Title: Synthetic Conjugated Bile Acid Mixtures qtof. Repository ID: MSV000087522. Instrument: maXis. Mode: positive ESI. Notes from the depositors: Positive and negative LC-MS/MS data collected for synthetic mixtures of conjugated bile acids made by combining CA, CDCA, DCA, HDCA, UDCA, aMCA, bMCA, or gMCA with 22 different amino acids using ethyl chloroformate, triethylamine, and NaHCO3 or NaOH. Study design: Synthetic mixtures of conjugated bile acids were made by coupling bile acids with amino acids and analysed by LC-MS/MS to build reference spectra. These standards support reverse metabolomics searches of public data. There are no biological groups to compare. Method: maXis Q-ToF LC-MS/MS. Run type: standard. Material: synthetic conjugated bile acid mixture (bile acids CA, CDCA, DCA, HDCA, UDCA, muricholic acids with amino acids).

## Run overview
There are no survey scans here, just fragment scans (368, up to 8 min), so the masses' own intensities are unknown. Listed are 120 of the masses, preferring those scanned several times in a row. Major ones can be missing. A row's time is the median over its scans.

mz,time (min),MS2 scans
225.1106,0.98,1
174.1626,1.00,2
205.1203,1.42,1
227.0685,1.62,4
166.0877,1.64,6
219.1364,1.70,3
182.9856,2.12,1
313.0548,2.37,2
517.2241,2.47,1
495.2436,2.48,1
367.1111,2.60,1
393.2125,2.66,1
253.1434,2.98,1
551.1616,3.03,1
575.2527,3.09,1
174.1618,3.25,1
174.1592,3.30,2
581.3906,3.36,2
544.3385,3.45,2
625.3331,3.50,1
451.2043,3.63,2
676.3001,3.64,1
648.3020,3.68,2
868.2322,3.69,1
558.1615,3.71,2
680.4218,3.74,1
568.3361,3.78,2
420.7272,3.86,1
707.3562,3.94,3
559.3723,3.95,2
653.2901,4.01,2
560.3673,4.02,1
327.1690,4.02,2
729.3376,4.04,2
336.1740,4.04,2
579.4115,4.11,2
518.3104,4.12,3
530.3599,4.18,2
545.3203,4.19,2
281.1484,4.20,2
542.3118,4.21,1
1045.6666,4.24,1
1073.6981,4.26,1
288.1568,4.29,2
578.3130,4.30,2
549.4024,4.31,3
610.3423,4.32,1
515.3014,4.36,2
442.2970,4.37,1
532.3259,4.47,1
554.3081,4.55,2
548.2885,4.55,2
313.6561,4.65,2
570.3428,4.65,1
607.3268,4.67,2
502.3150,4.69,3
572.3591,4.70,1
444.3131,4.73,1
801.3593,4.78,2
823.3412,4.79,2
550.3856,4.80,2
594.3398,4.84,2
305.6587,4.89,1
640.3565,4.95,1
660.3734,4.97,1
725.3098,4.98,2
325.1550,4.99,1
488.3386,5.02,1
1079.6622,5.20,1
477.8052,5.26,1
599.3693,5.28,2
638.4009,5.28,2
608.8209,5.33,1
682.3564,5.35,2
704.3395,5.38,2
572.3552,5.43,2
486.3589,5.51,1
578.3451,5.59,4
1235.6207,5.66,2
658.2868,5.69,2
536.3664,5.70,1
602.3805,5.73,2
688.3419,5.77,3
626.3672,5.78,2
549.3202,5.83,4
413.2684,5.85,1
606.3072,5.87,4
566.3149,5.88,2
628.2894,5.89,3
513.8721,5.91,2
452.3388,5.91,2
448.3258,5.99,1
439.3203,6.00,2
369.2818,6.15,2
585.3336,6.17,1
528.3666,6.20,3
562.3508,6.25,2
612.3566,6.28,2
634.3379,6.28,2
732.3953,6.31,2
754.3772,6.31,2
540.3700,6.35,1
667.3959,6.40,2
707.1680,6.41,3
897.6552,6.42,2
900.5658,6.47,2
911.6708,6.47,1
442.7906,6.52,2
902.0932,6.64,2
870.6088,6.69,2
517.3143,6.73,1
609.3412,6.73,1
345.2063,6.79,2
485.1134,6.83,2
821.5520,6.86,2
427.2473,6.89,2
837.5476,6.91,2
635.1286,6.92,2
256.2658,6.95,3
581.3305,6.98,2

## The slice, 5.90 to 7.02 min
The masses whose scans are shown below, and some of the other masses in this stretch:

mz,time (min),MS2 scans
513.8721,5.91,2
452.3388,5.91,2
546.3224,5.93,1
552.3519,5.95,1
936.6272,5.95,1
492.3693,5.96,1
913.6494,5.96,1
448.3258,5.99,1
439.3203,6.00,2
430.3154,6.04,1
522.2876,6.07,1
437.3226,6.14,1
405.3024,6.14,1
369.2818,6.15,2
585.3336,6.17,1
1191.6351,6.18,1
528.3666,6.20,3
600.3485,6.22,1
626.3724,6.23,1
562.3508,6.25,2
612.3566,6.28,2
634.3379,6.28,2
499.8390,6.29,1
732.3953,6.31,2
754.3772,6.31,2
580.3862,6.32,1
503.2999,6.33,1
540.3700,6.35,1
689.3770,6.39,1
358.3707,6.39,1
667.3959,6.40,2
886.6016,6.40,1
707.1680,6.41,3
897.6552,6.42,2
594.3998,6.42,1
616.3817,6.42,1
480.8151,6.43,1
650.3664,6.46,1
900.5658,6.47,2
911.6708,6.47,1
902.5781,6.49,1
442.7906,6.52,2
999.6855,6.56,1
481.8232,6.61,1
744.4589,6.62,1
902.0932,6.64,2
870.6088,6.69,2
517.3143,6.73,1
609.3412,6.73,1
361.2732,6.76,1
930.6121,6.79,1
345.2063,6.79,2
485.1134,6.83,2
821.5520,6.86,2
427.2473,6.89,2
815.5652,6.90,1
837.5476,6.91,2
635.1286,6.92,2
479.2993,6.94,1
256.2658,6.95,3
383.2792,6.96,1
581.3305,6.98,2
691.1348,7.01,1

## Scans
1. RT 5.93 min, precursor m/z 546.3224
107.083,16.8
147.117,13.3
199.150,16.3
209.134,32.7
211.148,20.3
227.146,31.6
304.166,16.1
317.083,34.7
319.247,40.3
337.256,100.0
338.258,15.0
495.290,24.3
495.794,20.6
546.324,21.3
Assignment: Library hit: Val-CA; C29H49NO6; [M+K]+; CC(C)C(NC(=O)CCC(C)C1CCC2C3C(O)CC4CC(O)CCC4(C)C3CC(O)C12C)C(=O)O. Stereochemistry is not determined.
Peaks:
  147.117 C11H15+
  199.150 C15H19+
  209.134 C16H17+
  227.146 C16H19O+
  317.083 C15H18KO5+
  337.256 C19H38KO2+
  546.324 C29H49KNO6+ (precursor)

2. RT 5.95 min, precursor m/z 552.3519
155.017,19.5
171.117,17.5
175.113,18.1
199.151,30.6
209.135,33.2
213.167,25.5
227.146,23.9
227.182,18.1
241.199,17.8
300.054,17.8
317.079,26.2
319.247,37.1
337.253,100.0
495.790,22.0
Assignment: Unassigned.

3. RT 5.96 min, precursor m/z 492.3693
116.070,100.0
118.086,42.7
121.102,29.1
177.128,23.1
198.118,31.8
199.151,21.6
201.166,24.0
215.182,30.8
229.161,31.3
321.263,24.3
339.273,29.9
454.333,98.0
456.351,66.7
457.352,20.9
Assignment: [M+H]+ of C29H49NO5; probably Val-UDCA, CC(C)C(NC(=O)CCC(C)C1CCC2C3C(O)CC4CC(O)CCC4(C)C3CCC12C)C(=O)O or a near isomer. Class: Steroids and steroid derivatives.
Peaks:
  116.070 C5H10NO2+
  118.086 C5H12NO2+
  121.102 C9H13+
  177.128 C12H17O+
  199.151 C15H19+
  201.166 C15H21+
  215.182 C16H23+
  229.161 C16H21O+
  456.351 C29H46NO3+ (2 H2O lost)

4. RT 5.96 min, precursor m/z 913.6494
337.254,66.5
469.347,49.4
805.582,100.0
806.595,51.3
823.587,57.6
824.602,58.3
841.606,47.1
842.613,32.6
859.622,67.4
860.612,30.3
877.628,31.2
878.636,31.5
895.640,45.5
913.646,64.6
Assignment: Losses from the precursor: H2O to 895.640, 2 H2O to 877.628, 3 H2O to 859.622.

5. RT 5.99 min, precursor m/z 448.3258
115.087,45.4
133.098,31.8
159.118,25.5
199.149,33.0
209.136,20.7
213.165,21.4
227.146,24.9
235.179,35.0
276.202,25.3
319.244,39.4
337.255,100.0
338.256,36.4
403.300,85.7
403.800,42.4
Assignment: By mass alone: 159.118 C12H15+, 115.087 C5H11N2O+.

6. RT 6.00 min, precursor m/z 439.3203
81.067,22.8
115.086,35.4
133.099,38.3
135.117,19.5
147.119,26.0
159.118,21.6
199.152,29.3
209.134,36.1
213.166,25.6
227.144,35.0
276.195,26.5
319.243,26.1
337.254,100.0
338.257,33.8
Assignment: Tentative composition C29H43O3+.
Peaks:
  135.117 C10H15+
  147.119 C11H15+
  159.118 C12H15+
  209.134 C16H17+
  213.166 C16H21+
  227.144 C16H19O+
  319.243 C24H31+
  337.254 C24H33O+

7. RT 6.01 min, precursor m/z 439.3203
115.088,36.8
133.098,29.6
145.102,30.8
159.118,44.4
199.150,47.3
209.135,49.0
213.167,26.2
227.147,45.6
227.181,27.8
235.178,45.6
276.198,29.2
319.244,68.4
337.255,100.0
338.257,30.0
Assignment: Tentative composition C29H43O3+. This scan alone may not settle the call.
Peaks:
  145.102 C11H13+
  159.118 C12H15+
  199.150 C15H19+
  209.135 C16H17+
  213.167 C16H21+
  227.147 C16H19O+
  227.181 C17H23+
  319.244 C24H31+
  337.255 C24H33O+

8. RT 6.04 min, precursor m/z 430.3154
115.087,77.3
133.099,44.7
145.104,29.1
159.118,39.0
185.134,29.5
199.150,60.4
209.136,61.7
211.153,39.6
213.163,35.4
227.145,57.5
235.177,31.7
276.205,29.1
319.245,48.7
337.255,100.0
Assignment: By mass alone: 115.087 C5H11N2O+.

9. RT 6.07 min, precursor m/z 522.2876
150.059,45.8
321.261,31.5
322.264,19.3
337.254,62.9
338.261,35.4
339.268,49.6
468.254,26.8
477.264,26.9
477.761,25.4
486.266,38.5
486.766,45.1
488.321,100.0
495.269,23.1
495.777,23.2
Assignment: Tentative composition C26H45NNaO6S+. Class: Steroids and steroid derivatives.
Peaks:
  150.059 C5H12NO2S+

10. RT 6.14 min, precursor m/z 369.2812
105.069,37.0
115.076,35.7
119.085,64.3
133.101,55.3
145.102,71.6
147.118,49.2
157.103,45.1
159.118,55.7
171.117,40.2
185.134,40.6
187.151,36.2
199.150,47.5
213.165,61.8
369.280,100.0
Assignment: Ion formula C25H37O2+; adduct and structure open. Class: Steroids and steroid derivatives.
Peaks:
  105.069 C8H9+
  115.076 C6H11O2+
  119.085 C9H11+
  145.102 C11H13+
  147.118 C11H15+
  157.103 C12H13+
  159.118 C12H15+
  171.117 C13H15+
  185.134 C14H17+
  199.150 C15H19+
  213.165 C16H21+
  369.280 C25H37O2+ (precursor)

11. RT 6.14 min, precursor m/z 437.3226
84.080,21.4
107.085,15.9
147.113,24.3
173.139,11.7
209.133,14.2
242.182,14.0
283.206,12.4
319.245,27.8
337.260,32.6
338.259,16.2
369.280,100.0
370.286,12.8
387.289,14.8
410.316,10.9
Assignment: Losses from the precursor: HCN to 410.316. By mass alone: 84.080 C5H10N+. Possible markers: 84.080 (lysine or pipecolate immonium).

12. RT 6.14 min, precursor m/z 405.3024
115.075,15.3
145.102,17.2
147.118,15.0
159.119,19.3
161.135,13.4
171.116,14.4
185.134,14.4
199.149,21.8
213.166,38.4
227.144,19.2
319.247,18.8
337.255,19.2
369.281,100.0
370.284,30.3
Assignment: [M+H-H2O]+ of C25H42O5; probably Cholic Acid, Methyl Ester, COC(=O)CCC(C)C1CCC2C3C(O)CC4CC(O)CCC4(C)C3CC(O)C12C or a near isomer. Class: Steroids and steroid derivatives.
Peaks:
  115.075 C6H11O2+
  145.102 C11H13+
  147.118 C11H15+
  159.119 C12H15+
  161.135 C12H17+
  185.134 C14H17+
  199.149 C15H19+
  213.166 C16H21+
  319.247 C24H31+
  337.255 C24H33O+
  369.281 C25H37O2+ (2 H2O lost)

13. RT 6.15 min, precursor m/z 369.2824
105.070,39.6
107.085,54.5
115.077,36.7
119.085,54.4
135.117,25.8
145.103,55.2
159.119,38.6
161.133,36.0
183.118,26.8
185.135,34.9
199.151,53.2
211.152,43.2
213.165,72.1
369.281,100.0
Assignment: Likely formula C25H40O4 ([M+H-2H2O]+, ion C25H37O2+). Class: Steroids and steroid derivatives.
Peaks:
  105.070 C8H9+
  107.085 C8H11+
  115.077 C6H11O2+
  135.117 C10H15+
  145.103 C11H13+
  159.119 C12H15+
  161.133 C12H17+
  183.118 C14H15+
  185.135 C14H17+
  199.151 C15H19+
  213.165 C16H21+
  369.281 C25H37O2+ (precursor)

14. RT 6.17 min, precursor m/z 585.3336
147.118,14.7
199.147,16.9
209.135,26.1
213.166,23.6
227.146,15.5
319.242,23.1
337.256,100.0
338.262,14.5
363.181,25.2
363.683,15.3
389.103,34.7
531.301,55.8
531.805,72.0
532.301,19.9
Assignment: Unknown.

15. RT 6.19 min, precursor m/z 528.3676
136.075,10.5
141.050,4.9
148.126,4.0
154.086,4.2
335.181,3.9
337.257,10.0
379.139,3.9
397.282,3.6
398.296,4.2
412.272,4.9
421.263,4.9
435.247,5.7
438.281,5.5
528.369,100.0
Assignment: Tentative composition C30H51NNaO5+. Another ion of the same compound would help confirm this.

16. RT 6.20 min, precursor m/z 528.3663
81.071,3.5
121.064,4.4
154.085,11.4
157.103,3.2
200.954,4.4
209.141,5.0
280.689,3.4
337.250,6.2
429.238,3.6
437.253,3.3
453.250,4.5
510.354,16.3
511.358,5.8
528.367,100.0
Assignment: Tentative composition C30H51NNaO5+. Another ion of the same compound would help confirm this.

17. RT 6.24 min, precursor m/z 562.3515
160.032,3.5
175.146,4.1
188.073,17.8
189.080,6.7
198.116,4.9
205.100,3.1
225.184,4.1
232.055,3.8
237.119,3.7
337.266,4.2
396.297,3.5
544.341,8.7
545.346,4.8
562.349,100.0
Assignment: Losses from the precursor: H2O to 544.341. Ranked ion formulas (unconfirmed): C30H48N3O7+, score 0.18.

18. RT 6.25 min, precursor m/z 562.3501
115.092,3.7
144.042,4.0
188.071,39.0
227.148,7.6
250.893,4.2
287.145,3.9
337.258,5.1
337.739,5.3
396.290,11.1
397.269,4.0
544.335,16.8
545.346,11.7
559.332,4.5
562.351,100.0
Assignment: Tentative composition C33H49NNaO5+. This scan alone may not settle the call.
Ranked candidates for C33H49NO5 [M+Na]+:
  Phenylalanine conjugated chenodeoxycholic acid, CC(CCC(=O)NC(Cc1ccccc1)C(=O)O)C1CCC2C3C(O)CC4CC(O)CCC4(C)C3CCC12C (0.17)
  CC(CCC(=O)NC(CC(=O)O)c1ccccc1)C1CCC2C3C(O)CC4CC(O)CCC4(C)C3CCC12C (0.09)
  none of these (0.74)
Peaks:
  144.042 C7H7NNaO+
  337.258 C24H33O+
  562.351 C33H49NNaO5+ (precursor)

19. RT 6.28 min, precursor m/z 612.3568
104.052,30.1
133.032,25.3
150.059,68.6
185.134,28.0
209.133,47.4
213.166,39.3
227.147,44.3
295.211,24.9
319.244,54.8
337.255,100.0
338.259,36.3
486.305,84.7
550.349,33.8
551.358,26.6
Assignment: Ranked ion formulas (unconfirmed): C32H54NO8S+, score 0.11.

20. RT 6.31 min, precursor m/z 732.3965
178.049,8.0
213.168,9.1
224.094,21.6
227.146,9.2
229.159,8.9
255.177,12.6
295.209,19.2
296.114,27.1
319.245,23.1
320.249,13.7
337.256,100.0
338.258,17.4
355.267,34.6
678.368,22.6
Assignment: Formula C39H57NO12 ([M+H]+), rings plus double bonds: 12. No structure assigned.
Peaks:
  224.094 C11H14NO4+
  227.146 C16H19O+
  229.159 C16H21O+
  255.177 C18H23O+
  295.209 C21H27O+
  296.114 C14H18NO6+
  319.245 C24H31+
  337.256 C24H33O+
  355.267 C24H35O2+
  678.368 C39H52NO9+ (3 H2O lost)

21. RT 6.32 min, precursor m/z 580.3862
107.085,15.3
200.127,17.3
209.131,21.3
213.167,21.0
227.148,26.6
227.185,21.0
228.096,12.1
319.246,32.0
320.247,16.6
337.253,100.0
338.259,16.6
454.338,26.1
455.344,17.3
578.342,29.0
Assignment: Tentative composition C32H54NO8+. This scan alone may not settle the call.

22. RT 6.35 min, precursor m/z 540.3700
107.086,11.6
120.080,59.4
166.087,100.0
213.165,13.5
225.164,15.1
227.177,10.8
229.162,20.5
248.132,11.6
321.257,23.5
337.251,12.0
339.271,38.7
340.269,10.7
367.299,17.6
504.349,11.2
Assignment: Tentative: Phe-DCA (C33H49NO5, [M+H]+), CC(CCC(=O)NC(Cc1ccccc1)C(=O)O)C1CCC2C3CCC4CC(O)CCC4(C)C3CC(O)C12C, or a close isomer. Ambiguous: Phenylalanine conjugated chenodeoxycholic acid (CC(CCC(=O)NC(Cc1ccccc1)C(=O)O)C1CCC2C3C(O)CC4CC(O)CCC4(C)C3CCC12C) fits too.
Peaks:
  107.086 C8H11+
  120.080 C8H10N+
  166.087 C9H12NO2+
  213.165 C16H21+
  225.164 C17H21+
  229.162 C16H21O+
  248.132 C14H18NO3+
  339.271 C24H35O+
  340.269 C23H34NO+
  504.349 C33H46NO3+ (2 H2O lost)

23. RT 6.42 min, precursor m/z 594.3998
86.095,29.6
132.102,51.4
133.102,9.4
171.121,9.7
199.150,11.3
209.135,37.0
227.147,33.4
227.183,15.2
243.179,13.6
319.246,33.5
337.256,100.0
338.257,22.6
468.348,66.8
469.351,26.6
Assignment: By mass alone: 133.102 C10H13+.

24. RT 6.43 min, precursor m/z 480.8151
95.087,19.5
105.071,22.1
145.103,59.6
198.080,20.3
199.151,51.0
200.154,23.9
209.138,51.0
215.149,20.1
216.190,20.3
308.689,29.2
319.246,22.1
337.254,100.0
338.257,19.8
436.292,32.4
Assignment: By mass alone: 145.103 C11H13+, 105.071 C8H9+, 95.087 C7H11+.

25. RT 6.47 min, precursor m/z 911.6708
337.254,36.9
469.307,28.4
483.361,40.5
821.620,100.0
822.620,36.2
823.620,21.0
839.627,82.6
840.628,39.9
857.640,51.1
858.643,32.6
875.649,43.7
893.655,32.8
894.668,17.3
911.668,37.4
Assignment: Losses from the precursor: 2 H2O to 875.649, 3 H2O to 857.640.

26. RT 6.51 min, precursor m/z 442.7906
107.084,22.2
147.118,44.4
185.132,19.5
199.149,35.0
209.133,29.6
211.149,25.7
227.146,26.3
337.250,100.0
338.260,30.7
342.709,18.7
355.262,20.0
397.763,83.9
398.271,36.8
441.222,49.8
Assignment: By mass alone: 147.118 C11H15+.

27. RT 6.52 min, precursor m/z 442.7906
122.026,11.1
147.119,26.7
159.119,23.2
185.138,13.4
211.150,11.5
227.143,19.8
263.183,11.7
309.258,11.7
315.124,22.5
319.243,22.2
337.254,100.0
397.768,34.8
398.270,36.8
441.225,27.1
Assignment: By mass alone: 159.119 C12H15+, 147.119 C11H15+.

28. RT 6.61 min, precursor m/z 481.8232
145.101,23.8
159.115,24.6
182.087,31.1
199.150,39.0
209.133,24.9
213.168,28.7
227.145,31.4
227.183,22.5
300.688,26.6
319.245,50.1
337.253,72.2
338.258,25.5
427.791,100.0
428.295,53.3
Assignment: Losses from the precursor: 3 H2O to 427.791.

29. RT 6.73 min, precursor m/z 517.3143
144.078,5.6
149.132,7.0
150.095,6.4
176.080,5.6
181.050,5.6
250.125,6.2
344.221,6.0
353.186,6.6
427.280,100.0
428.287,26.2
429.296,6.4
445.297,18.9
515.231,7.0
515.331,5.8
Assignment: Tentative composition C28H46NaO7+. This scan alone may not settle the call.

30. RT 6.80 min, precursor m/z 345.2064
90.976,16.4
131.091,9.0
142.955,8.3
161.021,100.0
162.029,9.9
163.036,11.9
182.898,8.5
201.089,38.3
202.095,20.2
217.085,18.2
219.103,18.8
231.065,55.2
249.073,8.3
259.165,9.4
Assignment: Tentative composition C21H29O4+. This scan alone may not settle the call.

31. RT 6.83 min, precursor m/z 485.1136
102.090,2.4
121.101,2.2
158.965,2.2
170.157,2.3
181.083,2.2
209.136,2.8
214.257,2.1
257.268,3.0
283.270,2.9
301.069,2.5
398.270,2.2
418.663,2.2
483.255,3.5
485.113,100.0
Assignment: Tentative composition C23H21F3N2NaO3S+. Another ion of the same compound would help confirm this.

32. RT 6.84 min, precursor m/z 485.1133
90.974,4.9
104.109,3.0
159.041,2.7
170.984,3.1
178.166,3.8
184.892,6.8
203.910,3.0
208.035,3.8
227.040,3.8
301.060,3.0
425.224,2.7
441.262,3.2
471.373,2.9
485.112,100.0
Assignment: Tentative composition C23H21F3N2NaO3S+. Another ion of the same compound would help confirm this.

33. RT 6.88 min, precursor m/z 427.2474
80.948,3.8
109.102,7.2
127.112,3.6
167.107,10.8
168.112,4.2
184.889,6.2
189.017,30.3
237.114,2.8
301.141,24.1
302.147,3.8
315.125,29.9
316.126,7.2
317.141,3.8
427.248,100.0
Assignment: Tentative composition C24H36NaO5+.
Ranked candidates for C24H36O5 [M+Na]+:
  2-O-octanoyl 1-O-octyl benzene-1,2-dicarboxylate, CCCCCCCCOC(=O)c1ccccc1C(=O)OC(=O)CCCCCCC (0.34)
  none of these (0.66)
Peaks:
  109.102 C8H13+
  127.112 C8H15O+
  167.107 C10H15O2+
  189.017 C8H6NaO4+
  237.114 C13H17O4+
  301.141 C16H22NaO4+
  315.125 C16H20NaO5+
  427.248 C24H36NaO5+ (precursor)

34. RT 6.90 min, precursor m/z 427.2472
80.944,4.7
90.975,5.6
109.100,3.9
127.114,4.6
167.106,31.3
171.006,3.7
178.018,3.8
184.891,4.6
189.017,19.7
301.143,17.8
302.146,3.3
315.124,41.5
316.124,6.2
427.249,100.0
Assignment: Likely formula C24H36O5 ([M+Na]+, ion C24H36NaO5+). Class: Benzene and substituted derivatives.
Ranked candidates for C24H36O5 [M+Na]+:
  CCCCC(CC)COC(=O)c1ccccc1C(=O)OCC(CC)CCC(C)=O (in silico) (0.08)
  2-O-octanoyl 1-O-octyl benzene-1,2-dicarboxylate, CCCCCCCCOC(=O)c1ccccc1C(=O)OC(=O)CCCCCCC (0.05)
  none of these (0.87)
Peaks:
  127.114 C8H15O+
  189.017 C8H6NaO4+
  315.124 C16H20NaO5+
  427.249 C24H36NaO5+ (precursor)

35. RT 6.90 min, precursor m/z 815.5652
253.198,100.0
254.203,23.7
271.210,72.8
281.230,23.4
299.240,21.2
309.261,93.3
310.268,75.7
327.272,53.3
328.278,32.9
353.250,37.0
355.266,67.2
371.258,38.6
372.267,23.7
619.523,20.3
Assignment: No confident match or formula.

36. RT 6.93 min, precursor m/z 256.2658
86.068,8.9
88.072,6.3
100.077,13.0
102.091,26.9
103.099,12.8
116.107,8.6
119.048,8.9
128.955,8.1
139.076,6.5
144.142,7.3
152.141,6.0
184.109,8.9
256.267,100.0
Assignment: Likely formula C16H33NO ([M+H]+, ion C16H34NO+). This scan alone may not settle the call.
Peaks:
  100.077 C5H10NO+
  102.091 C5H12NO+
  116.107 C6H14NO+
  256.267 C16H34NO+ (precursor)

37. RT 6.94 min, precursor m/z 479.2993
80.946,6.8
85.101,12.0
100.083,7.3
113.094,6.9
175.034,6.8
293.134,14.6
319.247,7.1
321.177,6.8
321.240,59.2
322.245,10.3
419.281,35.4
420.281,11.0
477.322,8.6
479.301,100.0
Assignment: Likely formula C25H44O7 ([M+Na]+, ion C25H44NaO7+). This scan alone may not settle the call.
Peaks:
  85.101 C6H13+
  319.247 C24H31+
  321.240 C18H34NaO3+
  419.281 C23H40NaO5+ (C2H4O2 lost)
  479.301 C25H44NaO7+ (precursor)

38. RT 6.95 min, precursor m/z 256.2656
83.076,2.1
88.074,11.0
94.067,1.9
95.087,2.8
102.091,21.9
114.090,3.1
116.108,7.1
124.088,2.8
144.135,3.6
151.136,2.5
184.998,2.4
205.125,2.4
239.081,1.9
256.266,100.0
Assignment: Likely formula C16H33NO ([M+H]+, ion C16H34NO+). This scan alone may not settle the call.
Peaks:
  95.087 C7H11+
  102.091 C5H12NO+
  116.108 C6H14NO+
  256.266 C16H34NO+ (precursor)

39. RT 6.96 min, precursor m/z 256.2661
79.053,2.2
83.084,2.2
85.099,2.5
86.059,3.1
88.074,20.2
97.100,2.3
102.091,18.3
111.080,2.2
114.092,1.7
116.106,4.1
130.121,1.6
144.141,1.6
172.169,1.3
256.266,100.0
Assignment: Tentative composition C16H34NO+. This scan alone may not settle the call.

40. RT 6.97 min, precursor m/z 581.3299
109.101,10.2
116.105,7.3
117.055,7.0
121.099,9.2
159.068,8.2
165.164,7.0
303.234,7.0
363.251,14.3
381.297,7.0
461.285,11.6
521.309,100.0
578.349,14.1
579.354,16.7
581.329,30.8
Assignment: Likely formula C29H50O10 ([M+Na]+, ion C29H50NaO10+). This scan alone may not settle the call.
Peaks:
  109.101 C8H13+
  117.055 C5H9O3+
  363.251 C20H36NaO4+
  381.297 C21H42NaO4+
  521.309 C27H46NaO8+ (C2H4O2 lost)
  581.329 C29H50NaO10+ (precursor)

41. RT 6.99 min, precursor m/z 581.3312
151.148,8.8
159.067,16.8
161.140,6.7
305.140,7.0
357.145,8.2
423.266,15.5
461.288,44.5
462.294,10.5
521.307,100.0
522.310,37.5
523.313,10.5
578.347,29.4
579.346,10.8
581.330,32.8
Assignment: Ion formula C29H50NaO10+; adduct and structure open. This scan alone may not settle the call.

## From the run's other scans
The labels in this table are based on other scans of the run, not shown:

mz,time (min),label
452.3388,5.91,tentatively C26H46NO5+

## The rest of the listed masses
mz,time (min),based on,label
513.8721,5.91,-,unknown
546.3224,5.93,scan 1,"putatively Val-CA, C29H49NO6 [M+K]+"
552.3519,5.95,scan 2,unknown
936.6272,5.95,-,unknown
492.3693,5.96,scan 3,"likely Val-UDCA or an isomer, C29H49NO5 [M+H]+"
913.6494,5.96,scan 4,unknown
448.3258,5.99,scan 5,unknown
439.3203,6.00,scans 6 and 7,tentatively C29H43O3+
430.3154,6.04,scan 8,unknown
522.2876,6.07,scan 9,tentatively C26H45NNaO6S+
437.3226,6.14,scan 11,unknown
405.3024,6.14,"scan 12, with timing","likely Cholic Acid, Methyl Ester or an isomer, C25H42O5 [M+H-H2O]+, though it may just be [M+H]+ of the molecule that gives 369.2818 (C25H40O4)"
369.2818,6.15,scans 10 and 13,probably C25H40O4 [M+H-2H2O]+
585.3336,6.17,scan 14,unknown
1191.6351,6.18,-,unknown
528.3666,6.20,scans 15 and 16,tentatively C30H51NNaO5+
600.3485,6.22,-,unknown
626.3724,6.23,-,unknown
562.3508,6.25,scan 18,tentatively C33H49NNaO5+
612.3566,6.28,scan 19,unknown
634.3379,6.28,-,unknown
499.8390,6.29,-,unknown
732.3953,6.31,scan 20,probably C39H57NO12 [M+H]+
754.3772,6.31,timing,probably [M+Na]+ of the molecule that gives 732.3953 (C39H57NO12)
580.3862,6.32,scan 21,tentatively C32H54NO8+
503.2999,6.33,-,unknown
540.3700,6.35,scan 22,"tentatively Phe-DCA or an isomer, C33H49NO5 [M+H]+"
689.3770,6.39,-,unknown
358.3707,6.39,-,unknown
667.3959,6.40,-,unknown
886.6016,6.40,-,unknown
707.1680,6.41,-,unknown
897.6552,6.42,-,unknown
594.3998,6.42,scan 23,unknown
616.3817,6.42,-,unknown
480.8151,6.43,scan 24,unknown
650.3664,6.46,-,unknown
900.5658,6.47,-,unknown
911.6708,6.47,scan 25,unknown
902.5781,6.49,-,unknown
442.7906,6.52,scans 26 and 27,unknown
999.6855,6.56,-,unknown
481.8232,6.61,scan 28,unknown
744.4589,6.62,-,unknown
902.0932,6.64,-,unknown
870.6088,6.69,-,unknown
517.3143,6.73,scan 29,tentatively C28H46NaO7+
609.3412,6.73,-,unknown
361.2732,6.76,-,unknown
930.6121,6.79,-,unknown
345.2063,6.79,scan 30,tentatively C21H29O4+
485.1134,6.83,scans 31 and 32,tentatively C23H21F3N2NaO3S+
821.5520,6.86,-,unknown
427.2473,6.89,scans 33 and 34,probably C24H36O5 [M+Na]+
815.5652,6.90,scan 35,unknown
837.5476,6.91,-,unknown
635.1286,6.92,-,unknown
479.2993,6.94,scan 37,probably C25H44O7 [M+Na]+
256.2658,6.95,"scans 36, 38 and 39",probably C16H33NO [M+H]+
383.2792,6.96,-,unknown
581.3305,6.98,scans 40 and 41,probably C29H50O10 [M+Na]+
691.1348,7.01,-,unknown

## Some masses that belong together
- At 6.31 min, 2 masses probably come from one molecule, C39H57NO12: 732.3953 [M+H]+ and 754.3772 [M+Na]+.